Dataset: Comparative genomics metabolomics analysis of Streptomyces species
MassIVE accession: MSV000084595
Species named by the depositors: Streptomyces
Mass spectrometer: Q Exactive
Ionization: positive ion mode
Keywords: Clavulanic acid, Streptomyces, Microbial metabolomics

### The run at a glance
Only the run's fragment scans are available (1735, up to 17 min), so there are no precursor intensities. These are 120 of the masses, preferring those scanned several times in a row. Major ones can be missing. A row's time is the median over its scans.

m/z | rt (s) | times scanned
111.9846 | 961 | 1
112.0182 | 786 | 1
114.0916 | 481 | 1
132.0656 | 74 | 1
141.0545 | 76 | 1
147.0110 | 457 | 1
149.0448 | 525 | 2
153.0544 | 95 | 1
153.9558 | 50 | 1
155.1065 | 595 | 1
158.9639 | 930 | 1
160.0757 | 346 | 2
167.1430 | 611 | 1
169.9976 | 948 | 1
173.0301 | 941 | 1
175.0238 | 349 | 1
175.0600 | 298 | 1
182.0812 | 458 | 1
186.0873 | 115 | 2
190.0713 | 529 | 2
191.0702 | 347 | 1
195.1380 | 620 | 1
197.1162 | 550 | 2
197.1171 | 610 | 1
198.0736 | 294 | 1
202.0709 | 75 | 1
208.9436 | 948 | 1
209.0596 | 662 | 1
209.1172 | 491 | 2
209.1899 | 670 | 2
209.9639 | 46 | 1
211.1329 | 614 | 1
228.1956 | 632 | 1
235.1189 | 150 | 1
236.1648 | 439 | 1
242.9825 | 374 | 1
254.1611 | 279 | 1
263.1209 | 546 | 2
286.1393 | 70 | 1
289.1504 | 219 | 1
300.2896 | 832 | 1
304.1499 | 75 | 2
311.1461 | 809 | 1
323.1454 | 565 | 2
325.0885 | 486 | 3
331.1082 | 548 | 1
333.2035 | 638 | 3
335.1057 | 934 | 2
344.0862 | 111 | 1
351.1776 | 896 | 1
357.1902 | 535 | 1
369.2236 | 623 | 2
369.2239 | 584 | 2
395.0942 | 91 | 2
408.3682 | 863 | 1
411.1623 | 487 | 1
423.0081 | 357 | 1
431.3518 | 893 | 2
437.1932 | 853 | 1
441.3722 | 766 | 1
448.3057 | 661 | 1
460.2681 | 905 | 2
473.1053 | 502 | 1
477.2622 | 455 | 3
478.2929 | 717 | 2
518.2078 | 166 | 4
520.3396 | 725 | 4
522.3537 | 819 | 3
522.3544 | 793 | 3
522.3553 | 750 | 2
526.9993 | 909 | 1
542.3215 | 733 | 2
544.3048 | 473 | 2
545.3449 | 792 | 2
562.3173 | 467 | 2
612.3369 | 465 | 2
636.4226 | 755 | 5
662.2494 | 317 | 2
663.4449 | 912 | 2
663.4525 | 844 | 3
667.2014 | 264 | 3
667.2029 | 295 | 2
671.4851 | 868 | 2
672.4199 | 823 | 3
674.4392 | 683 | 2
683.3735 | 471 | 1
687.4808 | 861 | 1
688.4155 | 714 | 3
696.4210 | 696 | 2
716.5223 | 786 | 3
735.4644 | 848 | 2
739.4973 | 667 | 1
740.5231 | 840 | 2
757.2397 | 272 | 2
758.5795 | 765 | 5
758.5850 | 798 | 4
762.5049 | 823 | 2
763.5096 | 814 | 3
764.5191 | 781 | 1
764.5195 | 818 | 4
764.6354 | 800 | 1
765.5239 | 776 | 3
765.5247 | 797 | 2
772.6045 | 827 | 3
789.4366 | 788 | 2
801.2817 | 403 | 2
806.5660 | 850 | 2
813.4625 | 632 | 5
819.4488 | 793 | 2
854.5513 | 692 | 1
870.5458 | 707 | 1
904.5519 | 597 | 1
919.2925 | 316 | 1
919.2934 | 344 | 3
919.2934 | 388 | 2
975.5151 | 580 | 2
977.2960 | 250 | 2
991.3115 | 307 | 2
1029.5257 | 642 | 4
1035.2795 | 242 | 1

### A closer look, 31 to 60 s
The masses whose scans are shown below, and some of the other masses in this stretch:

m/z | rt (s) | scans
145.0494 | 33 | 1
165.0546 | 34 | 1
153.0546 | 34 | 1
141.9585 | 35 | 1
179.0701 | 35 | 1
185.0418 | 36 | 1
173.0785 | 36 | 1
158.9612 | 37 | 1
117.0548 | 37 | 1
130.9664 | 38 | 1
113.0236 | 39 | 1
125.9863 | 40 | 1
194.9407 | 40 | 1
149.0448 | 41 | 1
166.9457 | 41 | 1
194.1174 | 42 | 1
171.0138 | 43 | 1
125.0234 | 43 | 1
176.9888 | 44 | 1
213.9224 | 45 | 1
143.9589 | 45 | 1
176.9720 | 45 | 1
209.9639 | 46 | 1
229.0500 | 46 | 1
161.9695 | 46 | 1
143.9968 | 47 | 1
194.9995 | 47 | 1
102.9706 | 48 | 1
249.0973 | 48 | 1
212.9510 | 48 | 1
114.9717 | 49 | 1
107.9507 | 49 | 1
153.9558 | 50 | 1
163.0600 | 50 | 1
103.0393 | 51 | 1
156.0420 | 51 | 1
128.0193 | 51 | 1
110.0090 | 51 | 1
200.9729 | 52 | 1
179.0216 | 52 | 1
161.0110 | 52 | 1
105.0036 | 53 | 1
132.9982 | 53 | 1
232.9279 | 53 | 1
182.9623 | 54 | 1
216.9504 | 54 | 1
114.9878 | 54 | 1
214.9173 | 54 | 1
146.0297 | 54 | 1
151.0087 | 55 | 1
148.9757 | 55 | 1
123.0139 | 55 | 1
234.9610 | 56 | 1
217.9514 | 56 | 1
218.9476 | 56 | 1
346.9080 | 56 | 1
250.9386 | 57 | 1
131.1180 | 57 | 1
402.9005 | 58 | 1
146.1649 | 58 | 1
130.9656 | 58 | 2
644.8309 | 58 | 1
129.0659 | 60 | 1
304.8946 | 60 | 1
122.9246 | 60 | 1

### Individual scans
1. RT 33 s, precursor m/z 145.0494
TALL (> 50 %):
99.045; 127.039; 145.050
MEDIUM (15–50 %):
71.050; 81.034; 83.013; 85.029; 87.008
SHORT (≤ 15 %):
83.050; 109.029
The ion is C6H9O4+.
Peak assignments:
  71.050: C4H7O+ (loss of C2H2O3)
  81.034: C5H5O+ (loss of CH2O2 + H2O)
  83.013: C4H3O2+ (loss of C2H6O2)
  83.050: C5H7O+ (loss of CH2O3)
  85.029: C4H5O2+ (loss of C2H4O2)
  87.008: C3H3O3+ (loss of C3H6O)
  99.045: C5H7O2+ (loss of CH2O2)
  109.029: C6H5O2+ (loss of 2 H2O)
  127.039: C6H7O3+ (loss of H2O)
  145.050: C6H9O4+ (precursor)

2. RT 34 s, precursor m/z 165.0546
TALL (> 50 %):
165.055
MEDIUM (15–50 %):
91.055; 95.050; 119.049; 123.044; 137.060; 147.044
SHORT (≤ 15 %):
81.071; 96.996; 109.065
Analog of Hydroxyphenyllactic acid (O=C(O)C(O)Cc1ccc(O)cc1); mass difference -18.0106, -H2O. That gives C9H9O3+. Treat the relationship as a lead only.
Peak assignments:
  81.071: C6H9+ (loss of C3O3)
  91.055: C7H7+ (loss of C2H2O3)
  95.050: C6H7O+ (loss of C3H2O2)
  109.065: C7H9O+ (loss of C2O2)
  119.049: C8H7O+ (loss of CH2O2)
  123.044: C7H7O2+ (loss of C2H2O)
  137.060: C8H9O2+ (loss of CO)
  147.044: C9H7O2+ (loss of H2O)
  165.055: C9H9O3+ (precursor)

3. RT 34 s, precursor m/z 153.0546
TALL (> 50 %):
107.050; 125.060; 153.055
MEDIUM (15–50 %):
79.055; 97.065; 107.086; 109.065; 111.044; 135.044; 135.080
The ion is C8H9O3+.
Peak assignments:
  79.055: C6H7+ (loss of C2H2O3)
  97.065: C6H9O+ (loss of C2O2)
  107.050: C7H7O+ (loss of CH2O2)
  109.065: C7H9O+ (loss of CO2)
  111.044: C6H7O2+ (loss of C2H2O)
  125.060: C7H9O2+ (loss of CO)
  135.044: C8H7O2+ (loss of H2O)
  153.055: C8H9O3+ (precursor)

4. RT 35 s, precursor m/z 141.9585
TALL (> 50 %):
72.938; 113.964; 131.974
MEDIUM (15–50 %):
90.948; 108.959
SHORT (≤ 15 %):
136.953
Likely inorganic or metal-containing ion.

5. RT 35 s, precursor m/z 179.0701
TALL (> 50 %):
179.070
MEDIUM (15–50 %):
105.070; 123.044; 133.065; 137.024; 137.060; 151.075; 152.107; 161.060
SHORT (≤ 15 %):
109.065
The ion is C10H11O3+.
Peak assignments:
  105.070: C8H9+ (loss of C2H2O3)
  109.065: C7H9O+ (loss of C3H2O2)
  123.044: C7H7O2+ (loss of C3H4O)
  133.065: C9H9O+ (loss of CH2O2)
  137.024: C7H5O3+ (loss of C3H6)
  137.060: C8H9O2+ (loss of C2H2O)
  151.075: C9H11O2+ (loss of CO)
  161.060: C10H9O2+ (loss of H2O)
  179.070: C10H11O3+ (precursor)

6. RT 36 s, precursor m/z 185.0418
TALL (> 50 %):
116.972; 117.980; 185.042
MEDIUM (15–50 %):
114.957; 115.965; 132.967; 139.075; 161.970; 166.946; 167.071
Best ion formula, uncertain: C6H10NaO5+. A better scan would help confirm this. Much of the strong signal is not assigned to this ion.

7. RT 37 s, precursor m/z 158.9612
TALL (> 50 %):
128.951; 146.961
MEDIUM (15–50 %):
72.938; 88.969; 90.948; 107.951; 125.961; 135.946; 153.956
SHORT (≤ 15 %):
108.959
Likely inorganic or metal-containing ion.

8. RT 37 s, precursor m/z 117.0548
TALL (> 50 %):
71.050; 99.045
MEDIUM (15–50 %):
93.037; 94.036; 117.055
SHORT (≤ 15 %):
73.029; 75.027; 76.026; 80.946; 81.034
Likely formula C5H8O3 ([M+H]+, ion C5H9O3+).
Peak assignments:
  71.050: C4H7O+ (loss of CH2O2)
  73.029: C3H5O2+ (loss of C2H4O)
  81.034: C5H5O+ (loss of 2 H2O)
  99.045: C5H7O2+ (loss of H2O)
  117.055: C5H9O3+ (precursor)

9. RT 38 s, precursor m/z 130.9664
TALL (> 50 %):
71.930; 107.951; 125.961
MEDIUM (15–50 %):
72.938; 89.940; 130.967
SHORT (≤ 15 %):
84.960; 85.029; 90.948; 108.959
Likely inorganic or metal-containing ion.

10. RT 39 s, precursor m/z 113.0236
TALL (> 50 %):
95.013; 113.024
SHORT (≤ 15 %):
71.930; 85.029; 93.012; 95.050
[M+H]+ of C5H4O3, probably 2-Furoic acid, O=C(O)c1ccco1. Class: Furans.
Possible structures for C5H4O3 [M+H]+ (probability):
  2-Furoic acid, O=C(O)c1ccco1 0.82
  3-Furoic acid, O=C(O)c1ccoc1 0.03
  something else 0.15
Peak assignments:
  95.013: C5H3O2+ (loss of H2O)
  113.024: C5H5O3+ (precursor)

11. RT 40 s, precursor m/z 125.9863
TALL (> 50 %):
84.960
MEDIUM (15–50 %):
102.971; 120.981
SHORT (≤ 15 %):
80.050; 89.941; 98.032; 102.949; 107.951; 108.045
Likely calcium adduct ion: CaC3H4NO2+.

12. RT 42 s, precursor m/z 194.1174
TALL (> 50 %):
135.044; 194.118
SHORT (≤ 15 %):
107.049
The ion is C11H16NO2+.
Peak assignments:
  107.049: C7H7O+ (loss of C4H9NO)
  135.044: C8H7O2+ (loss of C3H9N)
  194.118: C11H16NO2+ (precursor)

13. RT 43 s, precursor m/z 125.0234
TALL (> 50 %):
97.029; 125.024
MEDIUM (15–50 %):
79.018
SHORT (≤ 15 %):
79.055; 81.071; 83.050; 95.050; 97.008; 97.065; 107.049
Best ion formula, uncertain: C6H5O3+.
Possible structures (probability):
  O=C1C=CC(O)=CC1=O as [M+H]+ (in silico) 0.08
  2,5-Furandicarboxaldehyde, O=Cc1ccc(C=O)o1 as [M+H]+ 0.06
  cis,cis-muconic acid, O=C(O)C=CC=CC(=O)O as [M+H-H2O]+ 0.05
  2-(5-oxofuran-2-ylidene)acetaldehyde, O=CC=C1C=CC(=O)O1 as [M+H]+ 0.03
  something else 0.78
Peak assignments:
  79.018: C5H3O+ (loss of CH2O2)
  97.029: C5H5O2+ (loss of CO)
  125.024: C6H5O3+ (precursor)

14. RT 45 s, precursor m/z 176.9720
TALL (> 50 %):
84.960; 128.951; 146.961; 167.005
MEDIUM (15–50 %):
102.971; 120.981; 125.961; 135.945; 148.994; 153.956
Likely inorganic or metal-containing ion.

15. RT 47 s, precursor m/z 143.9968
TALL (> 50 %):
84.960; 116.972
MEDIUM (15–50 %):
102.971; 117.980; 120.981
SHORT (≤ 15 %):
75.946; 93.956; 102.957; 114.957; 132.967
Likely inorganic or metal-containing ion.

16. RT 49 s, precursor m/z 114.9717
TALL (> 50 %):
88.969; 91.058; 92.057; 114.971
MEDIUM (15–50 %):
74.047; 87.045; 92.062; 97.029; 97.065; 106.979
Likely iron adduct ion: FeC2H5NO+.

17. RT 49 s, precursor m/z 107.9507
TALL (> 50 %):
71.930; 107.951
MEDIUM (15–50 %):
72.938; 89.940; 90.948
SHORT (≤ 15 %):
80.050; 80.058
Likely inorganic or metal-containing ion.

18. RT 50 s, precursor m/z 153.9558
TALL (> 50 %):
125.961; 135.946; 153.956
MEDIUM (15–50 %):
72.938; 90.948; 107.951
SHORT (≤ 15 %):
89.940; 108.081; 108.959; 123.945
Likely iron adduct ion: FeC2H5NO2Na+.

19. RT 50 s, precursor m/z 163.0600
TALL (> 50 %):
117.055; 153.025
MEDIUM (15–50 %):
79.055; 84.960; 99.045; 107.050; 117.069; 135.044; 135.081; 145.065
The ion is C6H11O5+.

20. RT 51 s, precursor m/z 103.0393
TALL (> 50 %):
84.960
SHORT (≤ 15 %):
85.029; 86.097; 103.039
Likely formula C4H6O3 ([M+H]+, ion C4H7O3+). Much of the strong signal is not assigned to this ion.

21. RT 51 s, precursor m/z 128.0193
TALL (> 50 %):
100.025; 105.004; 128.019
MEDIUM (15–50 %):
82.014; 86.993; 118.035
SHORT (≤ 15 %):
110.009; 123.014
Likely magnesium adduct ion: MgC3H6NO3+.

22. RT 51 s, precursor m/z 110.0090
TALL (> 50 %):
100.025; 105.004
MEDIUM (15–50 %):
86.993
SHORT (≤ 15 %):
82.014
Likely magnesium adduct ion: MgC3H4NO2+.

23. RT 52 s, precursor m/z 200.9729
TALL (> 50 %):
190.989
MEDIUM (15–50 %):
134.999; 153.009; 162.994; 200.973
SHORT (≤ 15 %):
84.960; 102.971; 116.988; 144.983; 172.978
Likely calcium adduct ion: CaC8H3NO3+.

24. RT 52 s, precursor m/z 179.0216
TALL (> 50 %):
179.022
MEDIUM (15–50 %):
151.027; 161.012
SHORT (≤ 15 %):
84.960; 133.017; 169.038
Precursor loses H2O to 161.012, CO to 151.027. Tentative formulas, best first: C5H8ClN2O3+, score 0.42. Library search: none.

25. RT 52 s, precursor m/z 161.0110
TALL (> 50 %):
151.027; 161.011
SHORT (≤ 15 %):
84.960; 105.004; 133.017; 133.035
Best ion formula, uncertain: C6H6KN2O+. This ion alone may not settle the call. Much of the strong signal is not assigned to this ion.

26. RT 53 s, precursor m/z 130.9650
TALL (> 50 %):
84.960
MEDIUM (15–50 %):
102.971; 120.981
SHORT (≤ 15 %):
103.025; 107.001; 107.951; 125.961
Likely inorganic or metal-containing ion.

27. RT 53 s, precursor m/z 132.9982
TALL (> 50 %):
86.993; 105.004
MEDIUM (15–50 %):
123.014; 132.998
Likely magnesium adduct ion: MgC2H5O5+.

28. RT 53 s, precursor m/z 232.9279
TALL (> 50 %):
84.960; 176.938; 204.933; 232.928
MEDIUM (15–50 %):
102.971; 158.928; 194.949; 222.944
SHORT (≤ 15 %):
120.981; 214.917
Likely inorganic or metal-containing ion.

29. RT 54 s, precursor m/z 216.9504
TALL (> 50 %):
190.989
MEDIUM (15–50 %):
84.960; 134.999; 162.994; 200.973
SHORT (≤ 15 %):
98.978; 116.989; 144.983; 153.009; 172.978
Likely inorganic or metal-containing ion. A better scan would help confirm this.

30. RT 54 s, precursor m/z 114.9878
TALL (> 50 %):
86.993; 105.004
Likely magnesium adduct ion: MgC2H3O4+.

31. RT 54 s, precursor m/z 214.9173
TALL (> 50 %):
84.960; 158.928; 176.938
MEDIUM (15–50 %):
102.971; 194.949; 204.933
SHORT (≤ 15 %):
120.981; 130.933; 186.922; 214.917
Likely inorganic or metal-containing ion.

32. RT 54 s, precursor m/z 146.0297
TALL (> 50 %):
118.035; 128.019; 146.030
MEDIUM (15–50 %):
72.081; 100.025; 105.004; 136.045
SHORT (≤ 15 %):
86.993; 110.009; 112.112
Likely magnesium adduct ion: MgC3H8NO4+.

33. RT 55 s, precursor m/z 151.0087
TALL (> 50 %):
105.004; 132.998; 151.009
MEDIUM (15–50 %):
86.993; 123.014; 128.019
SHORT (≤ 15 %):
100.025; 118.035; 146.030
Likely magnesium adduct ion: MgC3H6NO3Na+.

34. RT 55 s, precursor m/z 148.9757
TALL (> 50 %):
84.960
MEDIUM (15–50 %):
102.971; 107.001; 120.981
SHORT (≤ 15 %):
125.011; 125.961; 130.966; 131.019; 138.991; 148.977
Likely inorganic or metal-containing ion.

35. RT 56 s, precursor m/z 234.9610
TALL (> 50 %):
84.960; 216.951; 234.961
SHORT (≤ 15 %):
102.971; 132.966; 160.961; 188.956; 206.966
Likely inorganic or metal-containing ion.

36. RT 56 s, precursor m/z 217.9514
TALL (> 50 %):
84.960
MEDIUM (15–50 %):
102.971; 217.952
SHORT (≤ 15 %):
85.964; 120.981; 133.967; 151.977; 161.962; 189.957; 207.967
Likely inorganic or metal-containing ion.

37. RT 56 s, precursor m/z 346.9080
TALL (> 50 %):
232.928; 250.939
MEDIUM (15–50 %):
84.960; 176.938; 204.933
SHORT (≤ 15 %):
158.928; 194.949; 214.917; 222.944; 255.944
Likely inorganic or metal-containing ion.

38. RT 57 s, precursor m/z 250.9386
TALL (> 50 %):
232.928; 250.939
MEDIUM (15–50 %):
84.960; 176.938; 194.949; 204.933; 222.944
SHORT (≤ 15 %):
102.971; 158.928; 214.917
Likely inorganic or metal-containing ion.

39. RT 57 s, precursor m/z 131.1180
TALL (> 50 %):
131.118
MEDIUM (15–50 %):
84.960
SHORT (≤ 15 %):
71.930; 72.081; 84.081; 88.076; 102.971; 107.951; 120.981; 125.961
Best ion formula, uncertain: C6H15N2O+.

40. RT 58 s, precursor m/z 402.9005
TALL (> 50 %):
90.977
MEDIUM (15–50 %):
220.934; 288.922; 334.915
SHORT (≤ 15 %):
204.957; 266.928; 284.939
Likely inorganic or metal-containing ion.

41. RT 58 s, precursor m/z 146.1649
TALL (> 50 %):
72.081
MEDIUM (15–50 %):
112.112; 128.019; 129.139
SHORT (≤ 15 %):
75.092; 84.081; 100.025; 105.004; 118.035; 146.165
[M+H]+ of spermidine (C7H19N3); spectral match. NCCCCNCCCN A positional isomer or stereoisomer could give the same spectrum. Class: Organic nitrogen compounds > Organonitrogen compounds.
Peak assignments:
  72.081: C4H10N+ (loss of C3H10N2)
  75.092: C3H11N2+ (loss of C4H9N)
  129.139: C7H17N2+ (loss of NH3)
  146.165: C7H20N3+ (precursor)

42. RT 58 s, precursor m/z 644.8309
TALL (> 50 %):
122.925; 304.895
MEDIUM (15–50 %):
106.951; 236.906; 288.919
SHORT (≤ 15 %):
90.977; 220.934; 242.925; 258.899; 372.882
Likely inorganic or metal-containing ion.

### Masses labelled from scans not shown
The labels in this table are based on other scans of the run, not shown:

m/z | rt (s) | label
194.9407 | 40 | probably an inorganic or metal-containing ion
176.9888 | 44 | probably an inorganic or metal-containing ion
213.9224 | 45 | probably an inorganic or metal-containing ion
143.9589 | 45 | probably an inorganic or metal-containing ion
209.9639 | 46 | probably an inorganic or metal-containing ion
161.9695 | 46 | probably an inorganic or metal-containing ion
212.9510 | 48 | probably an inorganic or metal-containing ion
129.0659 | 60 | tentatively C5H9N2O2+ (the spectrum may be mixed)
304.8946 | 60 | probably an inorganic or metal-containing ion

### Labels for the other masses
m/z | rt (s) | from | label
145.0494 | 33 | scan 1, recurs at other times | C6H9O4+ (perhaps background, or a peak's tail)
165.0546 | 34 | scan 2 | C9H9O3+
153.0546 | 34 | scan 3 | C8H9O3+
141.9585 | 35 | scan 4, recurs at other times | probably an inorganic or metal-containing ion (perhaps background, or a peak's tail)
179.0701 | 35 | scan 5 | C10H11O3+
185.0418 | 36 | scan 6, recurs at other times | tentatively C6H10NaO5+ (the spectrum may be mixed) (perhaps background, or a peak's tail)
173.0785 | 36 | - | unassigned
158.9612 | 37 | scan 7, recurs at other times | probably an inorganic or metal-containing ion (perhaps background, or a peak's tail)
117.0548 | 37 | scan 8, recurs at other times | probably C5H8O3 [M+H]+ (perhaps background, or a peak's tail)
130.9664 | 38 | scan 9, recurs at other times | probably an inorganic or metal-containing ion (perhaps background, or a peak's tail)
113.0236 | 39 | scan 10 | likely 2-Furoic acid, C5H4O3 [M+H]+
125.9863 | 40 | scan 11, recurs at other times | probably a calcium adduct ion (perhaps background, or a peak's tail)
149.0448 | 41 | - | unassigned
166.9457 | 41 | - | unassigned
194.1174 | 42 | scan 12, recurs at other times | C11H16NO2+ (perhaps background, or a peak's tail)
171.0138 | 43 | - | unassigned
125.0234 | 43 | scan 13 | tentatively C6H5O3+
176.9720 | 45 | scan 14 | probably an inorganic or metal-containing ion
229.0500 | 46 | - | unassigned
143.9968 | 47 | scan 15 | probably an inorganic or metal-containing ion
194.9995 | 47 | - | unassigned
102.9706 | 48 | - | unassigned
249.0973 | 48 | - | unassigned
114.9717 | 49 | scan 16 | probably an iron adduct ion
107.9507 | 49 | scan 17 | probably an inorganic or metal-containing ion
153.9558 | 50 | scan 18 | probably an iron adduct ion
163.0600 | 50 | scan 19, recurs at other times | probably C6H11O5+ (perhaps background, or a peak's tail)
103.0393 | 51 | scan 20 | probably C4H6O3 [M+H]+ (the spectrum may be mixed)
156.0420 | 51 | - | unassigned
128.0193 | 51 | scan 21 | probably a magnesium adduct ion
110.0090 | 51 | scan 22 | probably a magnesium adduct ion
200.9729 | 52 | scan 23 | probably a calcium adduct ion
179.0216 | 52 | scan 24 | unassigned
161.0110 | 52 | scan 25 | tentatively C6H6KN2O+ (the spectrum may be mixed)
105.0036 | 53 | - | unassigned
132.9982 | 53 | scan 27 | probably a magnesium adduct ion
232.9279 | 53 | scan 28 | probably an inorganic or metal-containing ion
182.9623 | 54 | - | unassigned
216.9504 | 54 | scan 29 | probably an inorganic or metal-containing ion
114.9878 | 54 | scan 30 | probably a magnesium adduct ion
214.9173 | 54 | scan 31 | probably an inorganic or metal-containing ion
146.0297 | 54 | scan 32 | probably a magnesium adduct ion
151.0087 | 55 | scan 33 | probably a magnesium adduct ion
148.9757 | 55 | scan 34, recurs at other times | probably an inorganic or metal-containing ion (perhaps background, or a peak's tail)
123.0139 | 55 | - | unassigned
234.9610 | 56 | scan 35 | probably an inorganic or metal-containing ion
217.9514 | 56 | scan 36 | probably an inorganic or metal-containing ion
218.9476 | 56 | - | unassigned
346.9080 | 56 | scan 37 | probably an inorganic or metal-containing ion
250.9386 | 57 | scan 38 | probably an inorganic or metal-containing ion
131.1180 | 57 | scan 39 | tentatively C6H15N2O+
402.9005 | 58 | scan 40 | probably an inorganic or metal-containing ion
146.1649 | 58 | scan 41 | putatively spermidine, C7H19N3 [M+H]+
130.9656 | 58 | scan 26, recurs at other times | probably an inorganic or metal-containing ion (perhaps background, or a peak's tail)
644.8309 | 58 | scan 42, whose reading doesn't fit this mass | unassigned
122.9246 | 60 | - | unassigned